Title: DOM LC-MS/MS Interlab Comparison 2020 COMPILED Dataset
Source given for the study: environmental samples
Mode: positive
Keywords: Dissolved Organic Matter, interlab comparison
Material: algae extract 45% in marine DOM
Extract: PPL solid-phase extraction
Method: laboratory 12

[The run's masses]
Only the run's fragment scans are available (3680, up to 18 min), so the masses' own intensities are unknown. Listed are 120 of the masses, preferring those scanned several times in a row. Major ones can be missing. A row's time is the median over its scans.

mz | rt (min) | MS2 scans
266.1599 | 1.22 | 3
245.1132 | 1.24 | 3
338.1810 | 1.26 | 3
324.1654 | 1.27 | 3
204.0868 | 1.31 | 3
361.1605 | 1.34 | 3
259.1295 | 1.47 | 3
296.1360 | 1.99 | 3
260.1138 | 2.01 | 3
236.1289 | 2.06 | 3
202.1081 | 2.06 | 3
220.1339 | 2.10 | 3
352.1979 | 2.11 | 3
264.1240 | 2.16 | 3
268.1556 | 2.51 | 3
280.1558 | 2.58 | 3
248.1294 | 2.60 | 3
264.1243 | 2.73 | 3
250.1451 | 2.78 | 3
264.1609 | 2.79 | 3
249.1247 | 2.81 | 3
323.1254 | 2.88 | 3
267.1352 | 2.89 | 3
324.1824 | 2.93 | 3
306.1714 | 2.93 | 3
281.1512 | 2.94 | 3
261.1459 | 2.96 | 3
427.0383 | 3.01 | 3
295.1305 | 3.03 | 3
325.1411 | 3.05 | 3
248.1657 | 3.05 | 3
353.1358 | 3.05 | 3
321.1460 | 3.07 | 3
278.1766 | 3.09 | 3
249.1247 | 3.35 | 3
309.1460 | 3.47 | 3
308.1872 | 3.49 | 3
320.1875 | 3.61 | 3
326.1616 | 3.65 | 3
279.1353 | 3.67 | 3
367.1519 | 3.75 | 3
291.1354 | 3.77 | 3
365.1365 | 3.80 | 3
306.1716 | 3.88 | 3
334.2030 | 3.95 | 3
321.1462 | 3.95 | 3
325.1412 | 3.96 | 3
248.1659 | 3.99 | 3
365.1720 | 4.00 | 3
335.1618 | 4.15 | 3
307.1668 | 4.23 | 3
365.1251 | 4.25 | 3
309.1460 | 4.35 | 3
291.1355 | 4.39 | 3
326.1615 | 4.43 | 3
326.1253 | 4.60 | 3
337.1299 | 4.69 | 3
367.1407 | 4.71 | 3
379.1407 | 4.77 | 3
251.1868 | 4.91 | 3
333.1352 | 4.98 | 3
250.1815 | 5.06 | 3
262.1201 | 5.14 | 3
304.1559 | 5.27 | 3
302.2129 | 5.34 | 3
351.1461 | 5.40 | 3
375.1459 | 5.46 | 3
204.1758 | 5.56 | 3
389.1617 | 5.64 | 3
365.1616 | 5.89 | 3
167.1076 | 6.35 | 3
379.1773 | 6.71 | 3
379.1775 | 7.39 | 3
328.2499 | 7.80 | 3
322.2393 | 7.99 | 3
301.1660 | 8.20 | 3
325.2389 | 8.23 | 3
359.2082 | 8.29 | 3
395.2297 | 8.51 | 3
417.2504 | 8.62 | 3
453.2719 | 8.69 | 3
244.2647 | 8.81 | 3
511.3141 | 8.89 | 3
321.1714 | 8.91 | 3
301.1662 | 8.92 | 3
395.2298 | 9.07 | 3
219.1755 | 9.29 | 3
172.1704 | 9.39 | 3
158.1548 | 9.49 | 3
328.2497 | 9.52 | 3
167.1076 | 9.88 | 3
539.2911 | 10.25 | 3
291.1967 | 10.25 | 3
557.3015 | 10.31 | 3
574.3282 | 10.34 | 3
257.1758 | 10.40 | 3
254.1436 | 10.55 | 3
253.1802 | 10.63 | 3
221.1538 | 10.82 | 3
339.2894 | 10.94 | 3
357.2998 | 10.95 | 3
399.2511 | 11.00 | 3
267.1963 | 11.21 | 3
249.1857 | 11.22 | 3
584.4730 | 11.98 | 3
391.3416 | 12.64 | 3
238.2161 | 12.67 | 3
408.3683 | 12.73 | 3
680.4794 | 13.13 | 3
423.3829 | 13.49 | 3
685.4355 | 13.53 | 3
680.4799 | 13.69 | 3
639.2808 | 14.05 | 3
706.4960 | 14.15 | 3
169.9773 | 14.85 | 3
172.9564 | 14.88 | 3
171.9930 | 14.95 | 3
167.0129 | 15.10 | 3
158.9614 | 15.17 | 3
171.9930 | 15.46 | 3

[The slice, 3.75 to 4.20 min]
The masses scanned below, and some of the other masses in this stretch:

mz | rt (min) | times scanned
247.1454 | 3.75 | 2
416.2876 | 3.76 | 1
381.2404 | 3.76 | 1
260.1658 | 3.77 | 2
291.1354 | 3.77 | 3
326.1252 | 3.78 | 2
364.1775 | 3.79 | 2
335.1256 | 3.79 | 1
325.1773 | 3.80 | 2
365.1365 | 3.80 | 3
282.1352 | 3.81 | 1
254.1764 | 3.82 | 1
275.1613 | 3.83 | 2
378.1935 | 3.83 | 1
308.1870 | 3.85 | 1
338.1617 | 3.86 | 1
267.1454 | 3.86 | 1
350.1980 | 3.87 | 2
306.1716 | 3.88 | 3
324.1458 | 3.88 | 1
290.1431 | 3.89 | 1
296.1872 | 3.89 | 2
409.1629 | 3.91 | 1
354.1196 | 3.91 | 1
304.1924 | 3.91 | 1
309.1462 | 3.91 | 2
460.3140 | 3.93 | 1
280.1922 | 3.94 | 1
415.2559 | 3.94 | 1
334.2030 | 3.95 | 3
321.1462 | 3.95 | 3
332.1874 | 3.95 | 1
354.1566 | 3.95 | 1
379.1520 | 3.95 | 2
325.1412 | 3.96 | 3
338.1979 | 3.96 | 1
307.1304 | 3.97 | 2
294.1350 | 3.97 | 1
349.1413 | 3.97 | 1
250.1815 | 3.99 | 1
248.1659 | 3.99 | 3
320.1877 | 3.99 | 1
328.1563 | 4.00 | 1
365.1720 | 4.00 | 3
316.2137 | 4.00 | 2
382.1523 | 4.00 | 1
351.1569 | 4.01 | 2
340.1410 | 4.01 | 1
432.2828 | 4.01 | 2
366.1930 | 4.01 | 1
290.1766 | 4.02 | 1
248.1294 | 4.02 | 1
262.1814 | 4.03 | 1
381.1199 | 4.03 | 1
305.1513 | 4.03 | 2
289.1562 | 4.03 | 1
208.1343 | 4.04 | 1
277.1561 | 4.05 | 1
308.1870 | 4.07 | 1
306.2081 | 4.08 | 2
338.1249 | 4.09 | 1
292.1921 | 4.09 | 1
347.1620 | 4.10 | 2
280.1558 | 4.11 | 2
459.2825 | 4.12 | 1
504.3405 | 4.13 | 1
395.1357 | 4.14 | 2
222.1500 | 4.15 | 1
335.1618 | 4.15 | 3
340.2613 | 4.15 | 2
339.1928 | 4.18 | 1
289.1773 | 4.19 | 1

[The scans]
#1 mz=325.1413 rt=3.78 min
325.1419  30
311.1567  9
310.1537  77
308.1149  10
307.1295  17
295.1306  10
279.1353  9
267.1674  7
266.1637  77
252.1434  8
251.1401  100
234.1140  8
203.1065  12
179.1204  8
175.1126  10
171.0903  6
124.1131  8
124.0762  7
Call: Best ion formula, uncertain: C15H21N2O6+.

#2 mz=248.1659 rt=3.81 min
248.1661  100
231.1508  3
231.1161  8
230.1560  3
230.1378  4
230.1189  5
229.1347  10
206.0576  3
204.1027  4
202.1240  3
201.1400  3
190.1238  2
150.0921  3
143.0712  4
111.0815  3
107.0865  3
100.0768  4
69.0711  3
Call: Best ion formula, uncertain: C15H22NO2+.
Assigned peaks:
  69.0711 C5H9+ (C10H13NO2 lost)
  100.0768 C5H10NO+ (C10H12O lost)
  107.0865 C8H11+ (C7H11NO2 lost)
  111.0815 C7H11O+ (C8H11NO lost)
  150.0921 C9H12NO+ (C6H10O lost)
  190.1238 C12H16NO+ (C3H6O lost)
  202.1240 C13H16NO+ (C2H6O lost)
  204.1027 C12H14NO2+ (C3H8 lost)
  230.1560 C15H20NO+ (H2O lost)
  248.1661 precursor

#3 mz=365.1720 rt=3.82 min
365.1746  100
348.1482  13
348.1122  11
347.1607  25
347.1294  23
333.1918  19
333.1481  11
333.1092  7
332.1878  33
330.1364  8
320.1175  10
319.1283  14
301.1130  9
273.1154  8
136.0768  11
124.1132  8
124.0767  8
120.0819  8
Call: Best ion formula, uncertain: C18H25N2O6+.
Assigned peaks:
  120.0819 C8H10N+
  124.0767 C7H10NO+
  124.1132 C8H14N+
  136.0768 C8H10NO+
  273.1154 C16H17O4+ (C2H8N2O2 lost)
  330.1364 C18H20NO5+ (H2O + NH3 lost)
  333.1481 C17H21N2O5+ (CH4O lost)
  347.1607 C18H23N2O5+ (H2O lost)
  348.1482 C18H22NO6+ (NH3 lost)
  365.1746 precursor

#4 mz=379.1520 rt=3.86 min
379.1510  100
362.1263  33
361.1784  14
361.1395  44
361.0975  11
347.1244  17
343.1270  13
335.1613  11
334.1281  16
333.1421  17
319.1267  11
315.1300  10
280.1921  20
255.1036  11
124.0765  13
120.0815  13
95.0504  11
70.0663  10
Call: Best ion formula, uncertain: C18H23N2O7+. The call may need more than this one scan.
Assigned peaks:
  70.0663 C4H8N+
  95.0504 C6H7O+
  120.0815 C8H10N+
  124.0765 C7H10NO+
  255.1036 C16H15O3+ (C2H8N2O4 lost)
  335.1613 C17H23N2O5+ (CO2 lost)
  347.1244 C17H19N2O6+ (CH4O lost)
  361.1395 C18H21N2O6+ (H2O lost)
  362.1263 C18H20NO7+ (NH3 lost)
  379.1510 precursor

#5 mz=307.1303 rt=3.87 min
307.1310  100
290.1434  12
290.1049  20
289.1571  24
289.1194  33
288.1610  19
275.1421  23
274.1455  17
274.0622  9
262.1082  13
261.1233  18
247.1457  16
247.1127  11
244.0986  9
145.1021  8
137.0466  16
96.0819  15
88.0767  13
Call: Best ion formula, uncertain: C15H19N2O5+.
Assigned peaks:
  88.0767 C4H10NO+
  96.0819 C6H10N+
  145.1021 C11H13+ (C4H6N2O5 lost)
  244.0986 C14H14NO3+ (CH5NO2 lost)
  262.1082 C14H16NO4+ (CH3NO lost)
  289.1194 C15H17N2O4+ (H2O lost)
  290.1049 C15H16NO5+ (NH3 lost)
  307.1310 precursor

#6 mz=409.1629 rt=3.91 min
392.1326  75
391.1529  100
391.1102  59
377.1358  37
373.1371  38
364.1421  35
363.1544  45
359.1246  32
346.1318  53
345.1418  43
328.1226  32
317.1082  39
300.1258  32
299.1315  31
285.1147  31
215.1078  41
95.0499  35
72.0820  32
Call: Best ion formula, uncertain: C19H25N2O8+. This scan alone may not settle the call.
Assigned peaks:
  72.0820 C4H10N+
  95.0499 C6H7O+
  215.1078 C14H15O2+ (C5H10N2O6 lost)
  285.1147 C17H17O4+ (C2H8N2O4 lost)
  300.1258 C17H18NO4+ (C2H7NO4 lost)
  345.1418 C15H23NO8+•
  346.1318 C18H20NO6+ (CH5NO2 lost)
  359.1246 C18H19N2O6+
  364.1421 C18H22NO7+ (CH3NO lost)
  377.1358 C18H21N2O7+ (CH4O lost)
  391.1529 C19H23N2O7+ (H2O lost)

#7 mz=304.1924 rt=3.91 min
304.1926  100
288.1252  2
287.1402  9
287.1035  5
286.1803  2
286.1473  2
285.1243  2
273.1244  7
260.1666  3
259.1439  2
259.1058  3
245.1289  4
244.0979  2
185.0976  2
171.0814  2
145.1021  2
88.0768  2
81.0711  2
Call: Ion formula C18H26NO3+; adduct and structure open.
Assigned peaks:
  81.0711 C6H9+
  145.1021 C11H13+ (C7H13NO3 lost)
  171.0814 C12H11O+ (C6H15NO2 lost)
  185.0976 C13H13O+ (C5H13NO2 lost)
  260.1666 C16H22NO2+ (C2H4O lost)
  286.1803 C18H24NO2+ (H2O lost)
  304.1926 precursor

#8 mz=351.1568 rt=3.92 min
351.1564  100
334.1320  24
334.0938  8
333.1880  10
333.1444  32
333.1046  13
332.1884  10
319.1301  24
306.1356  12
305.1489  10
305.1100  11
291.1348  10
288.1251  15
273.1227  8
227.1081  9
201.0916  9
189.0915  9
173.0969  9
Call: Best ion formula, uncertain: C17H23N2O6+.
Assigned peaks:
  173.0969 C12H13O+ (C5H10N2O5 lost)
  189.0915 C12H13O2+ (C5H10N2O4 lost)
  201.0916 C13H13O2+ (C4H10N2O4 lost)
  227.1081 C15H15O2+ (C2H8N2O4 lost)
  273.1227 C12H19NO6+•
  288.1251 C16H18NO4+ (CH5NO2 lost)
  291.1348 C15H19N2O4+ (C2H4O2 lost)
  306.1356 C16H20NO5+ (CH3NO lost)
  319.1301 C16H19N2O5+ (CH4O lost)
  334.1320 C17H20NO6+ (NH3 lost)
  351.1564 precursor

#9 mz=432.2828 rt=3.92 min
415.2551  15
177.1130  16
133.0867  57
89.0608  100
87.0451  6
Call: [M+NH4]+ of C18H38O10, probably Nonaethylene glycol, OCCOCCOCCOCCOCCOCCOCCOCCOCCO. Likely class: Organooxygen compounds.
Candidates for C18H38O10 [M+NH4]+, with the chance of each:
  Nonaethylene glycol, OCCOCCOCCOCCOCCOCCOCCOCCOCCO 0.88
  something else 0.12
Assigned peaks:
  87.0451 C4H7O2+
  89.0608 C4H9O2+ (*CCOCCO)
  177.1130 C8H17O4+ (*CCOCCOCCOCCO)
  415.2551 C18H39O10+ (NH3 lost)

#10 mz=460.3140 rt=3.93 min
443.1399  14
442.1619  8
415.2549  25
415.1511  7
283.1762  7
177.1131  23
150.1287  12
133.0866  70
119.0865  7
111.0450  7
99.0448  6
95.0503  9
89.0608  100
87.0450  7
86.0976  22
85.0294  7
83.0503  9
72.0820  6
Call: Best ion formula, uncertain: C20H46NO10+. Likely class: Organooxygen compounds. This scan alone may not settle the call.
Assigned peaks:
  83.0503 C5H7O+
  85.0294 C4H5O2+
  87.0450 C4H7O2+
  89.0608 C4H9O2+
  95.0503 C6H7O+
  99.0448 C5H7O2+
  111.0450 C6H7O2+
  119.0865 C9H11+
  150.1287 C10H16N+
  177.1131 C8H17O4+
  283.1762 C12H27O7+ (C8H19NO3 lost)
  415.2549 C18H39O10+ (C2H7N lost)

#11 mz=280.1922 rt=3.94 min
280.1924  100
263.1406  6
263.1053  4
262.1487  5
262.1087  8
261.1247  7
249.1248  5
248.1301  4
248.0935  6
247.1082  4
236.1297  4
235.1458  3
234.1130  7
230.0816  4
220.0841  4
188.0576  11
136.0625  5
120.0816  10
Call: Best ion formula, uncertain: C16H26NO3+. This scan alone may not settle the call.

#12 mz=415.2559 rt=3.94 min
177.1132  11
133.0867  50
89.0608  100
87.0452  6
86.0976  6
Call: Comes out with scan 9, and the two masses fit one molecule, C18H38O10, as [M+NH4]+ there and [M+H]+ here. [M+H]+ of C18H38O10, probably Nonaethylene glycol, OCCOCCOCCOCCOCCOCCOCCOCCOCCO. Likely class: Organooxygen compounds.
Candidates for C18H38O10 [M+H]+, with the chance of each:
  Nonaethylene glycol, OCCOCCOCCOCCOCCOCCOCCOCCOCCO 0.89
  something else 0.11
Assigned peaks:
  87.0452 C4H7O2+
  89.0608 C4H9O2+ (*CCOCCO)
  177.1132 C8H17O4+ (*CCOCCOCCOCCO)

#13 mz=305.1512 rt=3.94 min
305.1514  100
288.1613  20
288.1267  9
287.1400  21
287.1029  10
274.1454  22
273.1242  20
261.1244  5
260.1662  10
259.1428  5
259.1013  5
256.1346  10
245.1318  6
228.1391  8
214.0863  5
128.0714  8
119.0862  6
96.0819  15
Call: Likely formula C16H20N2O4 ([M+H]+, ion C16H21N2O4+).
Candidates, with the chance of each:
  Tomaymycin, CC=C1CC2C(OC)Nc3cc(O)c(OC)cc3C(=O)N2C1 as [M+H]+ 0.27
  Lycorine, OC1C=C2CCN3Cc4cc5c(cc4C(C1O)C23)OCO5 as [M+NH4]+ 0.05
  something else 0.68
Assigned peaks:
  96.0819 C6H10N+
  119.0862 C9H11+ (C7H10N2O4 lost)
  128.0714 C6H10NO2+ (C10H11NO2 lost)
  214.0863 C13H12NO2+ (C3H9NO2 lost)
  228.1391 C15H18NO+ (CH3NO3 lost)
  261.1244 C14H17N2O3+ (C2H4O lost)
  273.1242 C15H17N2O3+ (CH4O lost)
  287.1400 C16H19N2O3+ (H2O lost)
  305.1514 precursor

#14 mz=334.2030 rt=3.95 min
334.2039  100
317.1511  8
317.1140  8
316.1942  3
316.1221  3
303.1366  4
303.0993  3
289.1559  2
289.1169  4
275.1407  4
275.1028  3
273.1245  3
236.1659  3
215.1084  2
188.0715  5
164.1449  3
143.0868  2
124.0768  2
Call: Best ion formula, uncertain: C19H28NO4+.

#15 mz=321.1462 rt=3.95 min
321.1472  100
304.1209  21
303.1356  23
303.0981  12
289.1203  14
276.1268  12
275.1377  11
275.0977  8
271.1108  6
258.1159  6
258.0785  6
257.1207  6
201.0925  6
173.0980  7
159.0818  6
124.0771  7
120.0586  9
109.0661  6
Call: Likely formula C16H20N2O5 ([M+H]+, ion C16H21N2O5+).
Assigned peaks:
  109.0661 C7H9O+
  120.0586 C8H8O+•
  124.0771 C7H10NO+ (C9H11NO4 lost)
  159.0818 C11H11O+ (C5H10N2O4 lost)
  173.0980 C12H13O+ (C4H8N2O4 lost)
  201.0925 C13H13O2+ (C3H8N2O3 lost)
  258.0785 C14H12NO4+
  271.1108 C15H15N2O3+
  289.1203 C15H17N2O4+ (CH4O lost)
  303.1356 C16H19N2O4+ (H2O lost)
  304.1209 C16H18NO5+ (NH3 lost)
  321.1472 precursor

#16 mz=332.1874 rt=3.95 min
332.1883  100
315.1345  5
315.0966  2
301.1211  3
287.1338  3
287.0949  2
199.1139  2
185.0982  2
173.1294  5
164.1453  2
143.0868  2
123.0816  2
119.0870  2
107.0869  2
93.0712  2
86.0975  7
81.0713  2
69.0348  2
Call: Best ion formula, uncertain: C19H26NO4+.
Assigned peaks:
  69.0348 C4H5O+
  81.0713 C6H9+
  86.0975 C5H12N+
  93.0712 C7H9+
  107.0869 C8H11+
  119.0870 C9H11+
  143.0868 C11H11+ (C8H15NO4 lost)
  164.1453 C11H18N+ (C8H8O4 lost)
  185.0982 C13H13O+ (C6H13NO3 lost)
  199.1139 C14H15O+ (C5H11NO3 lost)
  332.1883 precursor

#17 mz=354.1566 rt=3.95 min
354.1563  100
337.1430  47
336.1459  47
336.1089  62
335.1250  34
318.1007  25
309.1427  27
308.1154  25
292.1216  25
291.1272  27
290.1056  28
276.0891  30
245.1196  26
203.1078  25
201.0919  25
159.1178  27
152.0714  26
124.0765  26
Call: Likely calcium adduct ion: CaC14H29NO5Na+.

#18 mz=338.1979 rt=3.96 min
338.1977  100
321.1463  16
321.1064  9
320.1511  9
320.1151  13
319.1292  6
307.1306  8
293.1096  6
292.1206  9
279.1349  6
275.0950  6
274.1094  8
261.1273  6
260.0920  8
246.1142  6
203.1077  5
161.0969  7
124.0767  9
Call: Best ion formula, uncertain: C18H28NO5+.

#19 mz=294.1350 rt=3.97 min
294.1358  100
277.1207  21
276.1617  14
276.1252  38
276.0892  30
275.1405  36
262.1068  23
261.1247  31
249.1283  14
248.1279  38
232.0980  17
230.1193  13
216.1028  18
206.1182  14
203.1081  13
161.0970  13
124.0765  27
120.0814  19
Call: Likely formula C15H19NO5 ([M+H]+, ion C15H20NO5+).
Assigned peaks:
  120.0814 C8H10N+ (C7H10O5 lost)
  124.0765 C7H10NO+ (C8H10O4 lost)
  161.0970 C11H13O+ (C4H7NO4 lost)
  203.1081 C13H15O2+ (C2H5NO3 lost)
  206.1182 C12H16NO2+ (C3H4O3 lost)
  216.1028 C13H14NO2+ (C2H6O3 lost)
  230.1193 C14H16NO2+ (CH2O2 + H2O lost)
  232.0980 C13H14NO3+ (C2H6O2 lost)
  276.1252 C15H18NO4+ (H2O lost)
  294.1358 precursor

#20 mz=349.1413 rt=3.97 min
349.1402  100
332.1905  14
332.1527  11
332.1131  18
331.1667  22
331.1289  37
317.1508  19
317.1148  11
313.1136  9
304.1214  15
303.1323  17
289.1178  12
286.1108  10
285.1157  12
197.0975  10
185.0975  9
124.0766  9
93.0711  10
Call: Best ion formula, uncertain: C17H21N2O6+. This scan alone may not settle the call.
Assigned peaks:
  93.0711 C7H9+
  124.0766 C7H10NO+
  185.0975 C13H13O+ (C4H8N2O5 lost)
  197.0975 C14H13O+ (C3H8N2O5 lost)
  304.1214 C16H18NO5+ (CH3NO lost)
  317.1148 C16H17N2O5+ (CH4O lost)
  331.1289 C17H19N2O5+ (H2O lost)
  332.1131 C17H18NO6+ (NH3 lost)
  349.1402 precursor

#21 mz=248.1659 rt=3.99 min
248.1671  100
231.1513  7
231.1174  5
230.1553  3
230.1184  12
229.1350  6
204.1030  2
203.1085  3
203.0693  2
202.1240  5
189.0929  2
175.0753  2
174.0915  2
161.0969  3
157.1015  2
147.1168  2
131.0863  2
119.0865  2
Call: Ion formula C15H22NO2+; adduct and structure open.
Assigned peaks:
  119.0865 C9H11+ (C6H11NO2 lost)
  131.0863 C10H11+ (C5H11NO2 lost)
  147.1168 C11H15+ (C4H7NO2 lost)
  157.1015 C12H13+ (C3H9NO2 lost)
  161.0969 C11H13O+ (C4H9NO lost)
  174.0915 C11H12NO+ (C4H10O lost)
  189.0929 C12H13O2+ (C3H9N lost)
  202.1240 C13H16NO+ (C2H6O lost)
  203.1085 C13H15O2+ (C2H7N lost)
  204.1030 C12H14NO2+ (C3H8 lost)
  230.1553 C15H20NO+ (H2O lost)
  248.1671 precursor

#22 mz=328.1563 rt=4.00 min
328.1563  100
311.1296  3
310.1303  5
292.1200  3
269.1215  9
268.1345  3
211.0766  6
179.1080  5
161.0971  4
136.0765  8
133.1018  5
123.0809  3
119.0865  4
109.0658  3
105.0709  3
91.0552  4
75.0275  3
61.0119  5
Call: Best ion formula, uncertain: C19H22NO4+.
Assigned peaks:
  91.0552 C7H7+
  105.0709 C8H9+
  109.0658 C7H9O+
  119.0865 C9H11+
  136.0765 C8H10NO+ (C11H12O3 lost)
  161.0971 C11H13O+ (C8H9NO3 lost)
  179.1080 C11H15O2+ (C8H7NO2 lost)
  211.0766 C14H11O2+ (C5H11NO2 lost)
  268.1345 C17H18NO2+ (C2H4O2 lost)
  311.1296 C19H19O4+ (NH3 lost)
  328.1563 precursor

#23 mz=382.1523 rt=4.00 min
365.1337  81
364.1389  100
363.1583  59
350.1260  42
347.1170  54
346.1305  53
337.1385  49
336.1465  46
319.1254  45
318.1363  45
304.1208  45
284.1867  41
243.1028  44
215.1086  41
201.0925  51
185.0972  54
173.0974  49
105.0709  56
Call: Likely calcium adduct ion: CaC15H29NO6Na+.

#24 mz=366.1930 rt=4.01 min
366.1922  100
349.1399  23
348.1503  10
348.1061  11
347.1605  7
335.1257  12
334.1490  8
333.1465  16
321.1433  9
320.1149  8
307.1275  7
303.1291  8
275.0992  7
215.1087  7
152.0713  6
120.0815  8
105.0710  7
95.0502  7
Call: Best ion formula, uncertain: C19H28NO6+.

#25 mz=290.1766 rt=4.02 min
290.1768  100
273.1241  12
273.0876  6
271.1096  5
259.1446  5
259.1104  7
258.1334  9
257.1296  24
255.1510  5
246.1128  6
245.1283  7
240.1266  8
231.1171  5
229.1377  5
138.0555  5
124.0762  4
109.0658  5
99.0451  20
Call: Best ion formula, uncertain: C17H24NO3+.

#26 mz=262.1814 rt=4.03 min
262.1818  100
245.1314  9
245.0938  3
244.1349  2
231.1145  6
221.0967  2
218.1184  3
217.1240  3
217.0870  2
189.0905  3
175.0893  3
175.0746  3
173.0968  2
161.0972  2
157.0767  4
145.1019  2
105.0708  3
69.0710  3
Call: Best ion formula, uncertain: C16H24NO2+.
Assigned peaks:
  69.0710 C5H9+ (C11H15NO2 lost)
  105.0708 C8H9+ (C8H15NO2 lost)
  145.1019 C11H13+ (C5H11NO2 lost)
  161.0972 C11H13O+ (C5H11NO lost)
  173.0968 C12H13O+ (C4H11NO lost)
  217.1240 C14H17O2+ (C2H7N lost)
  218.1184 C13H16NO2+ (C3H8 lost)
  262.1818 precursor

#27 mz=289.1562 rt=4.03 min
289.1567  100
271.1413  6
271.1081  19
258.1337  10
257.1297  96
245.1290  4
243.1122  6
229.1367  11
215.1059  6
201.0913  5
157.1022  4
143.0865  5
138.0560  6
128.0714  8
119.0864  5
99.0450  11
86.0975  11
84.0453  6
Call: Likely formula C16H20N2O3 ([M+H]+, ion C16H21N2O3+).
Assigned peaks:
  84.0453 C4H6NO+
  86.0975 C5H12N+
  99.0450 C5H7O2+ (C11H14N2O lost)
  119.0864 C9H11+ (C7H10N2O3 lost)
  128.0714 C6H10NO2+ (C10H11NO lost)
  138.0560 C7H8NO2+ (C9H13NO lost)
  143.0865 C11H11+ (C5H10N2O3 lost)
  157.1022 C12H13+ (C4H8N2O3 lost)
  201.0913 C13H13O2+ (C3H8N2O lost)
  245.1290 C14H17N2O2+ (C2H4O lost)
  257.1297 C15H17N2O2+ (CH4O lost)
  289.1567 precursor

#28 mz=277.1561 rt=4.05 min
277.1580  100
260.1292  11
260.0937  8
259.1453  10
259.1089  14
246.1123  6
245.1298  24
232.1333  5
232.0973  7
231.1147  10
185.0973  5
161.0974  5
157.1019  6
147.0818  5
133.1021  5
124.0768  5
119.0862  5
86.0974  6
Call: Best ion formula, uncertain: C15H21N2O3+.
Assigned peaks:
  86.0974 C5H12N+ (C10H9NO3 lost)
  119.0862 C9H11+ (C6H10N2O3 lost)
  124.0768 C7H10NO+ (C8H11NO2 lost)
  147.0818 C10H11O+ (C5H10N2O2 lost)
  157.1019 C12H13+ (C3H8N2O3 lost)
  161.0974 C11H13O+ (C4H8N2O2 lost)
  185.0973 C13H13O+ (C2H8N2O2 lost)
  231.1147 C13H15N2O2+ (C2H6O lost)
  232.0973 C13H14NO3+ (C2H7N lost)
  232.1333 C14H18NO2+ (CH3NO lost)
  245.1298 C14H17N2O2+ (CH4O lost)
  259.1453 C15H19N2O2+ (H2O lost)
  260.1292 C15H18NO3+ (NH3 lost)
  277.1580 precursor

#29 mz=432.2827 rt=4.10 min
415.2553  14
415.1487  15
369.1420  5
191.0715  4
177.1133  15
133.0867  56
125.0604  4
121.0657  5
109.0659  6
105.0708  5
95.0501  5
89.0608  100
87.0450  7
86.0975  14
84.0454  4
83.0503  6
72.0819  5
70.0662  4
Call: Best ion formula, uncertain: C18H42NO10+.
Assigned peaks:
  70.0662 C4H8N+
  72.0819 C4H10N+
  83.0503 C5H7O+
  84.0454 C4H6NO+
  86.0975 C5H12N+
  87.0450 C4H7O2+
  89.0608 C4H9O2+
  95.0501 C6H7O+
  105.0708 C8H9+
  109.0659 C7H9O+
  121.0657 C8H9O+
  125.0604 C7H9O2+
  177.1133 C8H17O4+
  191.0715 C11H11O3+
  415.2553 C18H39O10+ (NH3 lost)

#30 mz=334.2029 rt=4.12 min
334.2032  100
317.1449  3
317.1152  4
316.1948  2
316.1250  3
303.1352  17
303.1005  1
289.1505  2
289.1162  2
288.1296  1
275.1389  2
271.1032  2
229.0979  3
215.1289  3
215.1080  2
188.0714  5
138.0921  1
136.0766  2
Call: Best ion formula, uncertain: C19H28NO4+. This scan alone may not settle the call.

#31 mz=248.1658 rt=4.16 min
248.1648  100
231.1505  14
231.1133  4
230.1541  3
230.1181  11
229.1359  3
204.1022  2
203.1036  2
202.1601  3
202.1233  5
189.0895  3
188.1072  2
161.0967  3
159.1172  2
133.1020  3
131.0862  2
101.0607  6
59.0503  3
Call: Ion formula C15H22NO2+; adduct and structure open.
Assigned peaks:
  59.0503 C3H7O+ (C12H15NO lost)
  101.0607 C5H9O2+ (C10H13N lost)
  131.0862 C10H11+ (C5H11NO2 lost)
  159.1172 C12H15+ (C3H7NO2 lost)
  161.0967 C11H13O+ (C4H9NO lost)
  188.1072 C12H14NO+ (C3H8O lost)
  202.1233 C13H16NO+ (C2H6O lost)
  202.1601 C14H20N+ (CH2O2 lost)
  204.1022 C12H14NO2+ (C3H8 lost)
  230.1541 C15H20NO+ (H2O lost)
  248.1648 precursor

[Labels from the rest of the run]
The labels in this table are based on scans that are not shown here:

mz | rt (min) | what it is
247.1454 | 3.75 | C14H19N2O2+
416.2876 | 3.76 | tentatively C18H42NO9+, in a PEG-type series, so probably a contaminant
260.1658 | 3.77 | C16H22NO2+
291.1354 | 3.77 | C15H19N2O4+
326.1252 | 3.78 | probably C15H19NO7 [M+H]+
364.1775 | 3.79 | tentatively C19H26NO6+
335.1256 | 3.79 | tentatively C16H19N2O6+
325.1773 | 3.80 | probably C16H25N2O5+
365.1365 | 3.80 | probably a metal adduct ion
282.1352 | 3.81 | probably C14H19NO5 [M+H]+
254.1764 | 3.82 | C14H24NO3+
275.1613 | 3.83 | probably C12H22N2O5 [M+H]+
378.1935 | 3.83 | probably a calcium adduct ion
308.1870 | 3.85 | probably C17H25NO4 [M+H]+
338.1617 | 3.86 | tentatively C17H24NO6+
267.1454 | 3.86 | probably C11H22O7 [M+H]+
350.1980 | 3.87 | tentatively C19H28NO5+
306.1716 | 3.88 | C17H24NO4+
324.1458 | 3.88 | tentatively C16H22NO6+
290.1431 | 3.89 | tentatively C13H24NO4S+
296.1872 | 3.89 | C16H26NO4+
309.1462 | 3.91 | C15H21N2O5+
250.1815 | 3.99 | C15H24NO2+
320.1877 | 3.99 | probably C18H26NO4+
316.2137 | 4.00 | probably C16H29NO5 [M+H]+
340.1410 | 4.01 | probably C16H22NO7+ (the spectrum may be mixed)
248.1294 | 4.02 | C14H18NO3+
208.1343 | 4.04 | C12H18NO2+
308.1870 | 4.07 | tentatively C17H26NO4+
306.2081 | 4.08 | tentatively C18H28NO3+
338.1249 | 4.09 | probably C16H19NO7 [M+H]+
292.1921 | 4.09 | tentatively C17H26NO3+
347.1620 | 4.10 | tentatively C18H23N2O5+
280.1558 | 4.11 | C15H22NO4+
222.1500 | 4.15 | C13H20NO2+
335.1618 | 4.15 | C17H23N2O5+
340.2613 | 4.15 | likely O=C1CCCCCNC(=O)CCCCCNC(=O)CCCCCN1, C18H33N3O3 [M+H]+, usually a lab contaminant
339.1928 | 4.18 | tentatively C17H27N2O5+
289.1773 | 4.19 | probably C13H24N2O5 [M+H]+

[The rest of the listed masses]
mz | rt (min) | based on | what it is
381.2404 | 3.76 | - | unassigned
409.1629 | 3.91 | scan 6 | tentatively C19H25N2O8+
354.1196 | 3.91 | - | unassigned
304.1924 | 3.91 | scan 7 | C18H26NO3+
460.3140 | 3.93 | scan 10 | tentatively C20H46NO10+, in a PEG-type series, so probably a contaminant
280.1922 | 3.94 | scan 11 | tentatively C16H26NO3+
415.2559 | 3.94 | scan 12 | likely Nonaethylene glycol, C18H38O10 [M+H]+, usually a lab contaminant
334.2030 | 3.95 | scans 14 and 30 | tentatively C19H28NO4+
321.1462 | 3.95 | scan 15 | probably C16H20N2O5 [M+H]+
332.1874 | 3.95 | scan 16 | tentatively C19H26NO4+
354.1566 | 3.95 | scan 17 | probably a calcium adduct ion
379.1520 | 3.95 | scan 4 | tentatively C18H23N2O7+
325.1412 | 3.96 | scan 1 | tentatively C15H21N2O6+
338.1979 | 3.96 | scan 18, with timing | tentatively C18H28NO5+, though it may just be [M+Na]+ of the molecule that gives 316.2137 (C16H29NO5)
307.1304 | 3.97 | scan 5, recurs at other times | tentatively C15H19N2O5+ (perhaps background, or a peak's tail)
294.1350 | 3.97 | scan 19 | probably C15H19NO5 [M+H]+
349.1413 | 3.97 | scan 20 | tentatively C17H21N2O6+
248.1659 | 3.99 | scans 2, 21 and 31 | tentatively C15H22NO2+
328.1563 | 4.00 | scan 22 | tentatively C19H22NO4+
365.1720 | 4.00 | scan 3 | tentatively C18H25N2O6+
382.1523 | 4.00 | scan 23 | probably a calcium adduct ion
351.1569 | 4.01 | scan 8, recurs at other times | tentatively C17H23N2O6+ (perhaps background, or a peak's tail)
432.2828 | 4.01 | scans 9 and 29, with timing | probably [M+NH4]+ of the molecule that gives 415.2559 (likely Nonaethylene glycol), usually a lab contaminant
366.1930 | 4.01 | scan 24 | tentatively C19H28NO6+
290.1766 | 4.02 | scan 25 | tentatively C17H24NO3+
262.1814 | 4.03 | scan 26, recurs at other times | tentatively C16H24NO2+ (perhaps background, or a peak's tail)
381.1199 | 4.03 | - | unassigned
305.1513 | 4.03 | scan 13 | probably C16H20N2O4 [M+H]+
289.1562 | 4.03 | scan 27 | probably C16H20N2O3 [M+H]+
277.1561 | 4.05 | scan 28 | tentatively C15H21N2O3+
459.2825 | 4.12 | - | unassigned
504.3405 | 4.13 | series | probably a PEG-type polymer or detergent, one of a series 44.026 Da apart in neutral mass
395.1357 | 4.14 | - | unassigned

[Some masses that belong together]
- At 3.94 min, 2 masses probably come from one molecule, likely Nonaethylene glycol (C18H38O10), usually a lab contaminant: 415.2559 [M+H]+ and 432.2828 [M+NH4]+.